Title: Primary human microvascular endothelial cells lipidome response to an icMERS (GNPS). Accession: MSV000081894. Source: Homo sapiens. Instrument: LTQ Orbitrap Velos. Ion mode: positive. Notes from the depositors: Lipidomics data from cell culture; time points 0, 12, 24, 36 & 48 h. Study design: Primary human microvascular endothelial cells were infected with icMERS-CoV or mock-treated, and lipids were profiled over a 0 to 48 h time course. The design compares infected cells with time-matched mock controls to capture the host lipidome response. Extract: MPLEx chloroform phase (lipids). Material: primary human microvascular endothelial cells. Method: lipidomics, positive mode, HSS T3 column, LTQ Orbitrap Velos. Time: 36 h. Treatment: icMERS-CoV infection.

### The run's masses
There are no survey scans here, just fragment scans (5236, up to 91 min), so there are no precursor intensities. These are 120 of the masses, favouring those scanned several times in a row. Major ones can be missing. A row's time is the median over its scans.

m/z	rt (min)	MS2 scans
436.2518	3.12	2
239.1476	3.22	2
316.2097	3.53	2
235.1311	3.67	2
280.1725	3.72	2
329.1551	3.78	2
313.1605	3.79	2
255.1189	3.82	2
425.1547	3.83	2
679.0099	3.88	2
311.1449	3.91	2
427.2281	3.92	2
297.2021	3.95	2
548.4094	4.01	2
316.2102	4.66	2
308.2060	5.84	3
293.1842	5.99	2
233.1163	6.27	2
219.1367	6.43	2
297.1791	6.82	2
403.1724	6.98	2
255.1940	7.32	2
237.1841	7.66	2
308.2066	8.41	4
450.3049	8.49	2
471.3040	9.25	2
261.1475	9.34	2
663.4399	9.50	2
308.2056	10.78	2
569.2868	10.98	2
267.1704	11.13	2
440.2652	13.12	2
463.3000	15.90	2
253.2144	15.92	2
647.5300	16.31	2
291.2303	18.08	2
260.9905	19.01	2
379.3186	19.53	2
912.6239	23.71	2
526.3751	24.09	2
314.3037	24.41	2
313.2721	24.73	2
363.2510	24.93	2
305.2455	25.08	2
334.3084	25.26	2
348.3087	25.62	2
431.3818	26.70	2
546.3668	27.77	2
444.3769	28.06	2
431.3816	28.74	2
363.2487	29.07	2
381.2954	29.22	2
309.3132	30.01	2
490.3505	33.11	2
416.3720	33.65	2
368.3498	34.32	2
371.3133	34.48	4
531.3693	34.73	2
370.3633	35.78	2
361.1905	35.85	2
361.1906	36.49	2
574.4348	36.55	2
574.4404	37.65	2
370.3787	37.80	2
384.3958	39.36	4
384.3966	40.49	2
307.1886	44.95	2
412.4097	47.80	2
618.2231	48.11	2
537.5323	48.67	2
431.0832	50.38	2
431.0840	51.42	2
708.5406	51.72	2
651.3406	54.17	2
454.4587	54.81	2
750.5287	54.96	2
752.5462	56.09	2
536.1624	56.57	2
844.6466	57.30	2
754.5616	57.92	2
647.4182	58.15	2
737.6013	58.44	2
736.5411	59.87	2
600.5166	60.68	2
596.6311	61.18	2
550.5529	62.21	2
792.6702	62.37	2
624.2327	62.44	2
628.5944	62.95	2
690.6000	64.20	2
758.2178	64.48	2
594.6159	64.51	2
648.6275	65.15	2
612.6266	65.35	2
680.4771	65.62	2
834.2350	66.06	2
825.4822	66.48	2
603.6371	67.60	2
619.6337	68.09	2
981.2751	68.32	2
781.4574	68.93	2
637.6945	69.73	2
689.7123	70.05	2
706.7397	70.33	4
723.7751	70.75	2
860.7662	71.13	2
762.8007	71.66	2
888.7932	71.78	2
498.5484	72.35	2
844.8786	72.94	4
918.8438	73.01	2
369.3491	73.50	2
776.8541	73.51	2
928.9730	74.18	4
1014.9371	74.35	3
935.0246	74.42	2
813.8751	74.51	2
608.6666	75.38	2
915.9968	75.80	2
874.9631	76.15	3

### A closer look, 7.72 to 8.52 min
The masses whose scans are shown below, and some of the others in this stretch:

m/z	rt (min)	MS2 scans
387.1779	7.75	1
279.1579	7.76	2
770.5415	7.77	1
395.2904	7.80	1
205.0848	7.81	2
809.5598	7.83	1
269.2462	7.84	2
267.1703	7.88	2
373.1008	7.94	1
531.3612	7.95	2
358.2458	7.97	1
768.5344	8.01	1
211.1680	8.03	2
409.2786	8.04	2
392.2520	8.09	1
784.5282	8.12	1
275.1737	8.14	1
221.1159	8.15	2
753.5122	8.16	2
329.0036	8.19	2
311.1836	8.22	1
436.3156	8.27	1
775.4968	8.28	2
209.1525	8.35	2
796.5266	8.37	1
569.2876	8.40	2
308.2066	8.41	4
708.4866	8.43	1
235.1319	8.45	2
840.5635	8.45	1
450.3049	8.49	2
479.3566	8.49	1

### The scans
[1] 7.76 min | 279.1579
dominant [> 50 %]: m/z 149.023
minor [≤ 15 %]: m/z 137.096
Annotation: Ion C16H23O4+, likely [M+H]+ of C16H22O4; structure open. (p = 0.96)

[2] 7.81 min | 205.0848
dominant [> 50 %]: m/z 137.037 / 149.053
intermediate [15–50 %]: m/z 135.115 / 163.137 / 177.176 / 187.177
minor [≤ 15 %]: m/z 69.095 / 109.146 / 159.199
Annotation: Ion formula probably C12H13O3+. This scan alone may not settle the call. Much of the strong signal is not assigned to this ion.

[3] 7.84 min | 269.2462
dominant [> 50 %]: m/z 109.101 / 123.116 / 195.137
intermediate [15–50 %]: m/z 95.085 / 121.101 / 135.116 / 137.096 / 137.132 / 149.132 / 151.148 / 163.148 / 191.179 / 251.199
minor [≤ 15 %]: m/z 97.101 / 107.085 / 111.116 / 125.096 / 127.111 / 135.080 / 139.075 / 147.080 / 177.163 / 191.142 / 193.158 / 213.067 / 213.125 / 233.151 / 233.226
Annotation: Ion C17H33O2+, likely [M+H]+ of C17H32O2; structure open. This scan alone may not settle the call. (p = 0.75)

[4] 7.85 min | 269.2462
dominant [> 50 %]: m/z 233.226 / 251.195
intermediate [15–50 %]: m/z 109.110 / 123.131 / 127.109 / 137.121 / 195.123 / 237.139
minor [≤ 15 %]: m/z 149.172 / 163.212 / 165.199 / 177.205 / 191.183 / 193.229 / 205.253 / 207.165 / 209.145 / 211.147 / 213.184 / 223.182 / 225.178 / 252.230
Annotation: Ion formula probably C17H33O2+. Much of the strong signal is not assigned to this ion.

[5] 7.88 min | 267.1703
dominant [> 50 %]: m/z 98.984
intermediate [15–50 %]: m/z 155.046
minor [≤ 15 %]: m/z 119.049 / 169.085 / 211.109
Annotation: Likely Tributyl phosphate, CCCCOP(=O)(OCCCC)OCCCC (C12H27O4P, [M+H]+). (p = 0.88). Likely class: Organic phosphoric acids and derivatives.
Candidates for C12H27O4P [M+H]+, with the chance of each:
Tributyl phosphate, CCCCOP(=O)(OCCCC)OCCCC, p=0.88
other, p=0.12

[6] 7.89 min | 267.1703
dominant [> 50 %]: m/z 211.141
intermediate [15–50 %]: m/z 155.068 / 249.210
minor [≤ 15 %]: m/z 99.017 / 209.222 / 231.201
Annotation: The ion is C12H28O4P+. This scan alone may not settle the call. Much of the strong signal is not assigned to this ion.

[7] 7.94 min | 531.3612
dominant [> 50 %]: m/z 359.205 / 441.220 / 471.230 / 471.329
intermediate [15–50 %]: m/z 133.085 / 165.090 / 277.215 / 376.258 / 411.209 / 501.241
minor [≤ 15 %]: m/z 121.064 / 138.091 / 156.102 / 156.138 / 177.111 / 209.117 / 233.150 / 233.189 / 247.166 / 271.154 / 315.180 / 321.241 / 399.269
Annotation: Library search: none. No formula scored well. Fragments with one fitting formula: 156.138 C9H18NO+, 156.102 C8H14NO2+, 138.091 C8H12NO+, 121.064 C8H9O+.

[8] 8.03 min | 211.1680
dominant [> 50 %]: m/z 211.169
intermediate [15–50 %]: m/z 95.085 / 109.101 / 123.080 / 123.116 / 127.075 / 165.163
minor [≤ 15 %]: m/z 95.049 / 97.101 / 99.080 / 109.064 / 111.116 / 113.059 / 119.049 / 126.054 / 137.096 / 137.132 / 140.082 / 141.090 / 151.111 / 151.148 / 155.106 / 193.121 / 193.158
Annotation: Ion C13H23O2+, likely [M+H]+ of C13H22O2; structure open. (p = 0.98).
Candidates for C13H22O2 [M+H]+, with the chance of each:
2-heptyl-3,4-dimethyl-2H-furan-5-one, CCCCCCCC1OC(=O)C(C)=C1C, p=0.17
5-methyl-3-(5-methylheptyl)furan-2(5H)-one, CCC(C)CCCCC1=CC(C)OC1=O, p=0.04
3-nonylideneoxolan-2-one, CCCCCCCCC=C1CCOC1=O, p=0.03
other, p=0.76

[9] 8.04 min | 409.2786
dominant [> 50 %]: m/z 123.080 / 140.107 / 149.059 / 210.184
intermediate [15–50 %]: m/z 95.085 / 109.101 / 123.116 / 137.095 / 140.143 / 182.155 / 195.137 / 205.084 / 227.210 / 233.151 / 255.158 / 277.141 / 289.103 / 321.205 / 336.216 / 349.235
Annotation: The ion is C21H37N4O4+. This ion alone may not settle the call. (p = 0.93)

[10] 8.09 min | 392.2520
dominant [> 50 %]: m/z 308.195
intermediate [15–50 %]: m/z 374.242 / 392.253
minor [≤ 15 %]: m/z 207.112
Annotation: Ion C21H34N3O4+, likely [M+H]+ of C21H33N3O4; structure open. (p = 0.99).
Candidates for C21H33N3O4 [M+H]+, with the chance of each:
CC(C)(C)C(=O)Nc1cc(NC(=O)C(C)(C)C)c(O)c(NC(=O)C(C)(C)C)c1 (in silico), p=0.04
CC(C)CC(=O)Nc1cc(NC(=O)CC(C)C)c(O)c(NC(=O)CC(C)C)c1 (in silico), p=0.04
CCCCC(=O)Nc1cc(NC(=O)CCCC)c(O)c(NC(=O)CCCC)c1 (in silico), p=0.03
other, p=0.89

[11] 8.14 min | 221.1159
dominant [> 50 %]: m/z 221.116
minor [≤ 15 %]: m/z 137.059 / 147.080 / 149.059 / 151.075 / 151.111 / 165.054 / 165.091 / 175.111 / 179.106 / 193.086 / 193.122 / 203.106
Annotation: Fragment formulas: 193.122 C12H17O2+, 179.106 C11H15O2+, 165.054 C9H9O3+. The ion is C13H17O3+. (p = 1.00)

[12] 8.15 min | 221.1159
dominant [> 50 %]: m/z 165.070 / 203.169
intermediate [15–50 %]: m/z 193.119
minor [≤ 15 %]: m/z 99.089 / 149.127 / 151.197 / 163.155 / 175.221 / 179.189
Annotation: Ion formula probably C13H17O3+.

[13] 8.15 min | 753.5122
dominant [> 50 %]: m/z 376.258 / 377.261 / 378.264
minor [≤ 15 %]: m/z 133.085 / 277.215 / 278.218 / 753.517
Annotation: Possibly a dimer of the ion at 377.261. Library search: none. Tentative formulas, best first: C41H74N2O8P+ 0.11.

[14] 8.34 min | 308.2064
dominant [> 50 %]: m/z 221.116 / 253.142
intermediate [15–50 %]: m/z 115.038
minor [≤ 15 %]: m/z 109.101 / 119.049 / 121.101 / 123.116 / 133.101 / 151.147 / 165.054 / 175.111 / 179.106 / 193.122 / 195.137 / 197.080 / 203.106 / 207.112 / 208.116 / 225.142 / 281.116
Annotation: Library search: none. No formula scored well.

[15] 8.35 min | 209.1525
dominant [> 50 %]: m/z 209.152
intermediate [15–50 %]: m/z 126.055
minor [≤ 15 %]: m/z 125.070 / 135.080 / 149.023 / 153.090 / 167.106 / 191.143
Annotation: Ion C13H21O2+, likely [M+H]+ of C13H20O2; structure open.

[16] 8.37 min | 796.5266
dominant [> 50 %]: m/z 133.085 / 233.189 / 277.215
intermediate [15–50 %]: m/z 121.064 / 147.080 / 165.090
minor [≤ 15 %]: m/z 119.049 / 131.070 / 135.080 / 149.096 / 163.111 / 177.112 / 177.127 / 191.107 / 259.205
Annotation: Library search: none. No formula scored well. Fragments with one fitting formula: 163.111 C11H15O+, 149.096 C10H13O+.

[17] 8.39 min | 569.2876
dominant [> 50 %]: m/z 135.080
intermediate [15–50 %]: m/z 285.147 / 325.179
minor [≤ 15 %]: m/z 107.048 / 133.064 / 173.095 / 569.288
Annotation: Assigned ions: 325.179 C21H25O3+, 285.147 C18H21O3+, 173.095 C12H13O+, 135.080 C9H11O+, 133.064 C9H9O+, 107.048 C7H7O+. Tentatively CC(C)(c1ccc(O)cc1)c1ccc(OCC(O)COc2ccc(C(C)(C)c3ccc(OCC4CO4)cc3)cc2)cc1 or a related isomer (C36H40O6, [M+H]+). (p = 0.51)

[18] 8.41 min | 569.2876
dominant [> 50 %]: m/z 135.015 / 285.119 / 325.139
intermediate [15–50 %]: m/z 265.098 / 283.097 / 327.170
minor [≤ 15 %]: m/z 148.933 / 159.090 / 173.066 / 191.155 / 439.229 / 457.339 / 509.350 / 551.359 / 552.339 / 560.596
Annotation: Ion formula probably C36H41O6+. This scan alone may not settle the call. Much of the strong signal is not assigned to this ion.

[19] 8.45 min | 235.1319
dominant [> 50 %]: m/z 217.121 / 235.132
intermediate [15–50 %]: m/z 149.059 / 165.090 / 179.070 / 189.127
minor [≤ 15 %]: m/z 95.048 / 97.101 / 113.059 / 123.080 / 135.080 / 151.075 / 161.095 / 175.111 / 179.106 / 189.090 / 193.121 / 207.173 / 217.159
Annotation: Ion C14H19O3+, likely [M+H]+ of C14H18O3; structure open. (p = 0.97).
Candidates for C14H18O3 [M+H]+, with the chance of each:
CCOc1ccc(C2(C(=O)O)CC2(C)C)cc1, p=0.06
3-(4-ethoxyphenyl)-4-methylpent-2-enoic acid, CCOc1ccc(C(=CC(=O)O)C(C)C)cc1, p=0.04
other, p=0.90

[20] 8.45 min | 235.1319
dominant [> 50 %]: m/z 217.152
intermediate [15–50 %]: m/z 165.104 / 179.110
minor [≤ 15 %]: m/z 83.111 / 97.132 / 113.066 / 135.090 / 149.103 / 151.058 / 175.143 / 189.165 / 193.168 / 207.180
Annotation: The ion is C14H19O3+. This scan alone may not settle the call. Much of the strong signal is not assigned to this ion.

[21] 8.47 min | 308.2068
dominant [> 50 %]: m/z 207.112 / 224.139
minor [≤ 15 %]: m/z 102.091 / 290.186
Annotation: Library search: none. No formula scored well.

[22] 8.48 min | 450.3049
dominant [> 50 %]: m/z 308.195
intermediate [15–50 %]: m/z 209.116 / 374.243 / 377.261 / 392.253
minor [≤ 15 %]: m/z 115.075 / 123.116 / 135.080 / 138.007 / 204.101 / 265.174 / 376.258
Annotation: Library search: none. No formula scored well. Fragments with one fitting formula: 123.116 C9H15+, 115.075 C6H11O2+.

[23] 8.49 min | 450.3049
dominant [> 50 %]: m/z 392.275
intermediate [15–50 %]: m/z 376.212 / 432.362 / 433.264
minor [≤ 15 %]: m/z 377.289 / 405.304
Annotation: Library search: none. Tentative formulas, best first: C22H44NO8+ 0.12.

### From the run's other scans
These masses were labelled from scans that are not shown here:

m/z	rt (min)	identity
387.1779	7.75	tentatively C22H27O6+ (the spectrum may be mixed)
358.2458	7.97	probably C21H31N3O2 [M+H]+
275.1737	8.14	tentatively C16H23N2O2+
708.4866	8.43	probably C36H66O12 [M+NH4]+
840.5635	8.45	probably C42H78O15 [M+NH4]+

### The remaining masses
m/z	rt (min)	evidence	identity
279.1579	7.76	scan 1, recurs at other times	probably C16H22O4 [M+H]+ (perhaps background, or a peak's tail)
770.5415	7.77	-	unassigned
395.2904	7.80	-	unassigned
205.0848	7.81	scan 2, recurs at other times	tentatively C12H13O3+ (the spectrum may be mixed) (perhaps background, or a peak's tail)
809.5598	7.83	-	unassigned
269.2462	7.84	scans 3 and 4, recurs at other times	probably C17H32O2 [M+H]+ (perhaps background, or a peak's tail)
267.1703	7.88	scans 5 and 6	likely Tributyl phosphate, C12H27O4P [M+H]+, usually a lab contaminant
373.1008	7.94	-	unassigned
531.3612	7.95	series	likely an ethoxylated polymer, in a series with steps of C2H4O
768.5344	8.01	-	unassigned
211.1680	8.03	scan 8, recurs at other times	probably C13H22O2 [M+H]+ (perhaps background, or a peak's tail)
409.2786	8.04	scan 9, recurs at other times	probably C21H37N4O4+ (perhaps background, or a peak's tail)
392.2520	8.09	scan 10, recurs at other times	probably C21H33N3O4 [M+H]+ (perhaps background, or a peak's tail)
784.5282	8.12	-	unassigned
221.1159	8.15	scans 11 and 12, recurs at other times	C13H17O3+ (perhaps background, or a peak's tail)
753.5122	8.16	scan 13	unassigned
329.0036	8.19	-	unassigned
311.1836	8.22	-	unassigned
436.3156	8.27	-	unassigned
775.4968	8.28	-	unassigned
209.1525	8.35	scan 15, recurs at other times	probably C13H20O2 [M+H]+ (perhaps background, or a peak's tail)
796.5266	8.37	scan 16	unassigned
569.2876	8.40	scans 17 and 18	tentatively CC(C)(c1ccc(O)cc1)c1ccc(OCC(O)COc2ccc(C(C)(C)c3ccc(OCC4CO4)cc3)cc2)cc1 or an isomer, C36H40O6 [M+H]+, usually a lab contaminant
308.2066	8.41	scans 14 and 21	unassigned
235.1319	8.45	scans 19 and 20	probably C14H18O3 [M+H]+
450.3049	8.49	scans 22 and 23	unassigned
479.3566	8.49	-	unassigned